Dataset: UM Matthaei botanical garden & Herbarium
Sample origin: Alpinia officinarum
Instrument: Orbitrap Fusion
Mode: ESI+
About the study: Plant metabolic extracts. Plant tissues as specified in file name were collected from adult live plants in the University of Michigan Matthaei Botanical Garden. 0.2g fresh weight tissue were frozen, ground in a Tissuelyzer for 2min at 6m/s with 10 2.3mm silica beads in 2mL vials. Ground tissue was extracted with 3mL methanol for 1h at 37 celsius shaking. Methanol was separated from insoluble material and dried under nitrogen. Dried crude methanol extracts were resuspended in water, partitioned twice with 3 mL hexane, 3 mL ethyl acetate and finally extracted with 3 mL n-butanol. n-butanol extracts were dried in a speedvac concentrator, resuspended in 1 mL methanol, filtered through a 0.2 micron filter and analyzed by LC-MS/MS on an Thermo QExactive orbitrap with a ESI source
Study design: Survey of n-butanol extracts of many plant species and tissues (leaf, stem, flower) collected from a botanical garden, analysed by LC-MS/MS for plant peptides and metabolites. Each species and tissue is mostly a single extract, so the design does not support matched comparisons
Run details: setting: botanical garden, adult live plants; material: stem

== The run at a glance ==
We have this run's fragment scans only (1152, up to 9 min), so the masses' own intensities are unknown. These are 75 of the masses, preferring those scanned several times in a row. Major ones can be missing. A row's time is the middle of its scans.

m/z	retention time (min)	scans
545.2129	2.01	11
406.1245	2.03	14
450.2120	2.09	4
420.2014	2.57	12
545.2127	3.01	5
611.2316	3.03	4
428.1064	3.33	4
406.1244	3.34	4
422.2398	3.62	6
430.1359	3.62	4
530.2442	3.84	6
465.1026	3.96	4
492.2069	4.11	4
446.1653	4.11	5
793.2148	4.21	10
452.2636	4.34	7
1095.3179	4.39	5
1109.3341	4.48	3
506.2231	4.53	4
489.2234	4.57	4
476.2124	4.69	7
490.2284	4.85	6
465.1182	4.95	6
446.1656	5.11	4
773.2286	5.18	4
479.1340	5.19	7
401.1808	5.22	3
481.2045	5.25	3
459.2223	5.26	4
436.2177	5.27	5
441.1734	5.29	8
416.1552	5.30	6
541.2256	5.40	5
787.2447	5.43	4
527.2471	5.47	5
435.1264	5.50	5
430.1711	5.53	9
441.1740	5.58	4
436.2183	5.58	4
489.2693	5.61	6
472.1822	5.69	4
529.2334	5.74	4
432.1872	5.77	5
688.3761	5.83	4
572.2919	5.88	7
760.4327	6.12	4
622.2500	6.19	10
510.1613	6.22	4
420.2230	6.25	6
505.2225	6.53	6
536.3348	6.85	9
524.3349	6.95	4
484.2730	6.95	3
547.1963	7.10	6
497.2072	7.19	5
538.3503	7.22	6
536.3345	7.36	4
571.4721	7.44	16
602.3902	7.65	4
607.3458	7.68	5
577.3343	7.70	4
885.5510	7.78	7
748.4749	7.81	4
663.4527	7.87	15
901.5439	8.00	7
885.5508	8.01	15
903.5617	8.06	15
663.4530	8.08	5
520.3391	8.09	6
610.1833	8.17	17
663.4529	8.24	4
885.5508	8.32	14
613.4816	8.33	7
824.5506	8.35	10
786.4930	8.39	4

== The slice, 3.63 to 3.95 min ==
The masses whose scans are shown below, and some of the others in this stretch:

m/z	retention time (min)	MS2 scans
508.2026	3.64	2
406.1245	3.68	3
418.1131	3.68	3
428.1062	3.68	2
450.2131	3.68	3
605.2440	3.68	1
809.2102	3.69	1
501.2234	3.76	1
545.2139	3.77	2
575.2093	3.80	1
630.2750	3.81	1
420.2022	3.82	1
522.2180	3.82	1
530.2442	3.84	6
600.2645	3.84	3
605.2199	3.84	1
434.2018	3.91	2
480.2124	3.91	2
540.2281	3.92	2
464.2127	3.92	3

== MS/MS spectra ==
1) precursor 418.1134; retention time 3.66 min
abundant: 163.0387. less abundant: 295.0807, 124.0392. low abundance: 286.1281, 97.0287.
By mass alone: 124.0392 C6H6NO2+, 97.0287 C5H5O2+.

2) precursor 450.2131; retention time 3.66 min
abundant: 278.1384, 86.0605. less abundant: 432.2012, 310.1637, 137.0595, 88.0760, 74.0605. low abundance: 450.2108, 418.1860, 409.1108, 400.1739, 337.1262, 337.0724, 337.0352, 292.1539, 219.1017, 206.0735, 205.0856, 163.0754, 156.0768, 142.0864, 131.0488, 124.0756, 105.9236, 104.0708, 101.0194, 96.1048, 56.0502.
Likely formula C23H31NO8 ([M+H]+, ion C23H32NO8+).
Assigned peaks: 56.0502 = C3H6N+; 74.0605 = C3H8NO+; 86.0605 = C4H8NO+; 88.0760 = C4H10NO+; 104.0708 = C4H10NO2+; 124.0756 = C7H10NO+; 137.0595 = C8H9O2+; 142.0864 = C7H12NO2+; 163.0754 = C10H11O2+; 205.0856 = C12H13O3+; 278.1384 = C15H20NO4+; 292.1539 = C16H22NO4+; 310.1637 = C16H24NO5+; 432.2012 = C23H30NO7+; 450.2108 = C23H32NO8+ (precursor)

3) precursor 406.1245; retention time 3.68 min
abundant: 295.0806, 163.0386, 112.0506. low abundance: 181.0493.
Best ion formula, uncertain: C18H20N3O8+.
Assigned peaks: 112.0506 = C4H6N3O+; 163.0386 = C9H7O3+; 295.0806 = C14H15O7+

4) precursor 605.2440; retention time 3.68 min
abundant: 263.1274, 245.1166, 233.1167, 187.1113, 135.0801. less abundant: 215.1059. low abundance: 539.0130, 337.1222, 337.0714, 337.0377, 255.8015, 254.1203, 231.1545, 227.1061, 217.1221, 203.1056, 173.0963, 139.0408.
Likely formula C27H40O15 ([M+H]+, ion C27H41O15+).
Assigned peaks: 135.0801 = C9H11O+; 173.0963 = C12H13O+; 187.1113 = C13H15O+; 215.1059 = C14H15O2+; 217.1221 = C14H17O2+; 227.1061 = C15H15O2+; 233.1167 = C14H17O3+; 245.1166 = C15H17O3+; 263.1274 = C15H19O4+

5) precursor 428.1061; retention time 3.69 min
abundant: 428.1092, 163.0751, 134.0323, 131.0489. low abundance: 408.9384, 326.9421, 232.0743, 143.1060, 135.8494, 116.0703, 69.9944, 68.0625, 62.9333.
By mass alone: 116.0703 C5H10NO2+. Formula candidates: C13H23N3O11P+ 0.13.

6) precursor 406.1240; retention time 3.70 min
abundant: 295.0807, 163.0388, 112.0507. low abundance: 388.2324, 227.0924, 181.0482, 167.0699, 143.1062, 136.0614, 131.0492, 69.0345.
Best ion formula, uncertain: C18H20N3O8+. Likely class: Pyrimidine nucleosides.
Assigned peaks: 112.0507 = C4H6N3O+; 163.0388 = C9H7O3+; 295.0807 = C14H15O7+

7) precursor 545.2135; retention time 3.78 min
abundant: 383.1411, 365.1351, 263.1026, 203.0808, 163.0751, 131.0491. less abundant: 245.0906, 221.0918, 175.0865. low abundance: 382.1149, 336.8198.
Likely formula C27H32N2O10 ([M+H]+, ion C27H33N2O10+).
Assigned peaks: 131.0491 = C9H7O+; 163.0751 = C10H11O2+; 175.0865 = C10H11N2O+; 203.0808 = C11H11N2O2+; 221.0918 = C11H13N2O3+; 263.1026 = C13H15N2O4+; 365.1351 = C17H21N2O7+

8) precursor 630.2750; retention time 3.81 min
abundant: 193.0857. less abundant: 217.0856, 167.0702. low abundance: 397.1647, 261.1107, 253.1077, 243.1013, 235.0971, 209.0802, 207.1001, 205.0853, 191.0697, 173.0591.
Likely formula C29H40O14 ([M+NH4]+, ion C29H44NO14+).
Assigned peaks: 167.0702 = C9H11O3+; 191.0697 = C11H11O3+; 193.0857 = C11H13O3+; 205.0853 = C12H13O3+; 209.0802 = C11H13O4+; 217.0856 = C13H13O3+; 243.1013 = C15H15O3+

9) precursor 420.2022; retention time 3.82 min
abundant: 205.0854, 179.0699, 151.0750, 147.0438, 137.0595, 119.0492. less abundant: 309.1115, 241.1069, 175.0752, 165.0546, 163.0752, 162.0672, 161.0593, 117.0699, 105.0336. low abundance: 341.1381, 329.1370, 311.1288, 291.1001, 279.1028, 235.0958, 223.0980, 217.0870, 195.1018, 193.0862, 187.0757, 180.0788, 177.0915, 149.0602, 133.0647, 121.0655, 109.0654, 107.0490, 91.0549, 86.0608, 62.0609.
Best ion formula, uncertain: C22H30NO7+.
Assigned peaks: 91.0549 = C7H7+; 105.0336 = C7H5O+; 117.0699 = C9H9+; 119.0492 = C8H7O+; 133.0647 = C9H9O+; 137.0595 = C8H9O2+; 147.0438 = C9H7O2+; 149.0602 = C9H9O2+; 151.0750 = C9H11O2+; 161.0593 = C10H9O2+; 162.0672 = C10H10O2+•; 163.0752 = C10H11O2+; 165.0546 = C9H9O3+; 175.0752 = C11H11O2+; 177.0915 = C11H13O2+; 179.0699 = C10H11O3+; 187.0757 = C12H11O2+; 193.0862 = C11H13O3+; 195.1018 = C11H15O3+; 205.0854 = C12H13O3+; 235.0958 = C13H15O4+; 241.1069 = C12H17O5+; 309.1115 = C19H17O4+; 311.1288 = C19H19O4+; 329.1370 = C19H21O5+; 341.1381 = C20H21O5+

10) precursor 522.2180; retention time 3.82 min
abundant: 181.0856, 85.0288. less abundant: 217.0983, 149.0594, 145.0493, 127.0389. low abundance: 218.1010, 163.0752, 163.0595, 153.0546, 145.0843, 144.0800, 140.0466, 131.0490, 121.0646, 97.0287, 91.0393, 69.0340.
Tentatively C=CCc1cc(OC)c(OC2OC(CO)C(O)C(O)C2O)c(OC2OC(CO)C(O)C(O)C2O)c1 or a related isomer (C22H32O13, [M+NH4]+). Likely class: Organooxygen compounds.
Assigned peaks: 85.0288 = C4H5O2+; 97.0287 = C5H5O2+; 121.0646 = C8H9O+; 127.0389 = C6H7O3+; 131.0490 = C9H7O+; 145.0493 = C6H9O4+; 149.0594 = C9H9O2+; 163.0595 = C6H11O5+; 163.0752 = C10H11O2+; 181.0856 = C10H13O3+

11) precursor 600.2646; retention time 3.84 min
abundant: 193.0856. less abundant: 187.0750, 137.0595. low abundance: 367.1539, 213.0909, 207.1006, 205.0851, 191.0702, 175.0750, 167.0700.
Likely formula C28H38O13 ([M+NH4]+, ion C28H42NO13+).
Assigned peaks: 137.0595 = C8H9O2+; 175.0750 = C11H11O2+; 187.0750 = C12H11O2+; 193.0856 = C11H13O3+; 213.0909 = C14H13O2+

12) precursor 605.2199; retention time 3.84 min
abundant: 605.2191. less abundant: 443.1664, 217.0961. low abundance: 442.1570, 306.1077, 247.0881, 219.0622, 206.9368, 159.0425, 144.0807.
Elutes with scan 11, and the two masses fit one molecule, C28H38O13, as [M+NH4]+ there and [M+Na]+ here. The ion is then C28H38NaO13+.
Assigned peaks: 159.0425 = C8H8NaO2+; 219.0622 = C10H12NaO4+; 443.1664 = C22H28NaO8+; 605.2191 = C28H38NaO13+ (precursor)

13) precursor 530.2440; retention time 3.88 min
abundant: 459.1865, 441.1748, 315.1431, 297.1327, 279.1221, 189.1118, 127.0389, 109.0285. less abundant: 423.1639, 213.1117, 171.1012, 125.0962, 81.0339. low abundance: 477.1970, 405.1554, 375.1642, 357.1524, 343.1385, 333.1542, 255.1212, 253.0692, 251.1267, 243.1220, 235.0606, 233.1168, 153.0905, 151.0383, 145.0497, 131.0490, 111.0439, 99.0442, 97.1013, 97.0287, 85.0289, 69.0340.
Likely formula C21H36O14 ([M+NH4]+, ion C21H40NO14+).
Assigned peaks: 69.0340 = C4H5O+; 81.0339 = C5H5O+; 85.0289 = C4H5O2+; 97.0287 = C5H5O2+; 109.0285 = C6H5O2+; 125.0962 = C8H13O+; 127.0389 = C6H7O3+; 171.1012 = C9H15O3+; 189.1118 = C9H17O4+; 213.1117 = C11H17O4+; 235.0606 = C12H11O5+; 279.1221 = C15H19O5+; 441.1748 = C21H29O10+; 459.1865 = C21H31O11+; 477.1970 = C21H33O12+

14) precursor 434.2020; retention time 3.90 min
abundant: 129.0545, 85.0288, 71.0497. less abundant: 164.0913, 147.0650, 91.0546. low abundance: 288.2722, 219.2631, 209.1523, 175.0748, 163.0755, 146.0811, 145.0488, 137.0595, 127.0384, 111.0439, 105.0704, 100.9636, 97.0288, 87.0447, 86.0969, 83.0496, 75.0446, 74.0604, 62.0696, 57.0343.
Likely formula C19H28O10 ([M+NH4]+, ion C19H32NO10+). Likely class: Organooxygen compounds.
Assigned peaks: 71.0497 = C4H7O+; 83.0496 = C5H7O+; 85.0288 = C4H5O2+; 91.0546 = C7H7+; 97.0288 = C5H5O2+; 111.0439 = C6H7O2+; 127.0384 = C6H7O3+; 129.0545 = C6H9O3+; 145.0488 = C6H9O4+; 147.0650 = C6H11O4+; 164.0913 = C6H14NO4+
Candidates for C19H28O10 [M+NH4]+, with the chance of each: hydrangeifolin I, CC1OC(OCC2OC(OCc3ccccc3)C(O)C(O)C2O)C(O)C(O)C1O 0.15; CC1OC(OC2C(OCc3ccccc3)OC(CO)C(O)C2O)C(O)C(O)C1O 0.12; not listed 0.73

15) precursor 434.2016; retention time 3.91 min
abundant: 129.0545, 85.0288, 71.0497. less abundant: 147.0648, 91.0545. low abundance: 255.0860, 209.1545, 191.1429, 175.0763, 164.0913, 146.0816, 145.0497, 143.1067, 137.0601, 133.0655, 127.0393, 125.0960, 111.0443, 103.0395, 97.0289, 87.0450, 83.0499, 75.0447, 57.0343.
Likely formula C19H28O10 ([M+NH4]+, ion C19H32NO10+).
Assigned peaks: 57.0343 = C3H5O+; 71.0497 = C4H7O+; 75.0447 = C3H7O2+; 83.0499 = C5H7O+; 85.0288 = C4H5O2+; 91.0545 = C7H7+; 97.0289 = C5H5O2+; 111.0443 = C6H7O2+; 127.0393 = C6H7O3+; 129.0545 = C6H9O3+; 145.0497 = C6H9O4+; 147.0648 = C6H11O4+; 164.0913 = C6H14NO4+; 209.1545 = C13H21O2+
Candidates for C19H28O10 [M+NH4]+, with the chance of each: hydrangeifolin I, CC1OC(OCC2OC(OCc3ccccc3)C(O)C(O)C2O)C(O)C(O)C1O 0.15; CC1OC(OC2C(OCc3ccccc3)OC(CO)C(O)C2O)C(O)C(O)C1O 0.12; not listed 0.73

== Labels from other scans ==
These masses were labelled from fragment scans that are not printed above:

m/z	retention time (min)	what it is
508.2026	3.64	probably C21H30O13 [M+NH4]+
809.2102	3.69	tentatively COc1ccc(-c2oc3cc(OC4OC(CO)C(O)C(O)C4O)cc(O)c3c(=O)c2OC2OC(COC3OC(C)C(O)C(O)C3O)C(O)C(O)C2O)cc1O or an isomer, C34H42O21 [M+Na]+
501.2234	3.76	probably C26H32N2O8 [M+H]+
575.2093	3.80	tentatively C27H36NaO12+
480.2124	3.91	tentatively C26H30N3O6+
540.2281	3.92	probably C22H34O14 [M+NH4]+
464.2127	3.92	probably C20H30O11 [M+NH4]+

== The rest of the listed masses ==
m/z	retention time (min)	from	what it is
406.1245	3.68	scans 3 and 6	tentatively C18H20N3O8+
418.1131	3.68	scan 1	unlabelled
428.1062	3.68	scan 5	unlabelled
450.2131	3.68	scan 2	probably C23H31NO8 [M+H]+
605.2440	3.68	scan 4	probably C27H40O15 [M+H]+
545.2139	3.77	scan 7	probably C27H32N2O10 [M+H]+
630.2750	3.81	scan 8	probably C29H40O14 [M+NH4]+
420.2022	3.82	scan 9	tentatively C22H30NO7+
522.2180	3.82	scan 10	tentatively C=CCc1cc(OC)c(OC2OC(CO)C(O)C(O)C2O)c(OC2OC(CO)C(O)C(O)C2O)c1 or an isomer, C22H32O13 [M+NH4]+
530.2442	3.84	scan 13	probably C21H36O14 [M+NH4]+
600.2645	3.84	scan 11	probably C28H38O13 [M+NH4]+
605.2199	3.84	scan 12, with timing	probably [M+Na]+ of the molecule that gives 600.2645 (C28H38O13)
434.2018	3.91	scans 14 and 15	probably C19H28O10 [M+NH4]+

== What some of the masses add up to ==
- At 3.84 min, 2 masses probably come from one molecule, C28H38O13: 600.2645 [M+NH4]+ and 605.2199 [M+Na]+.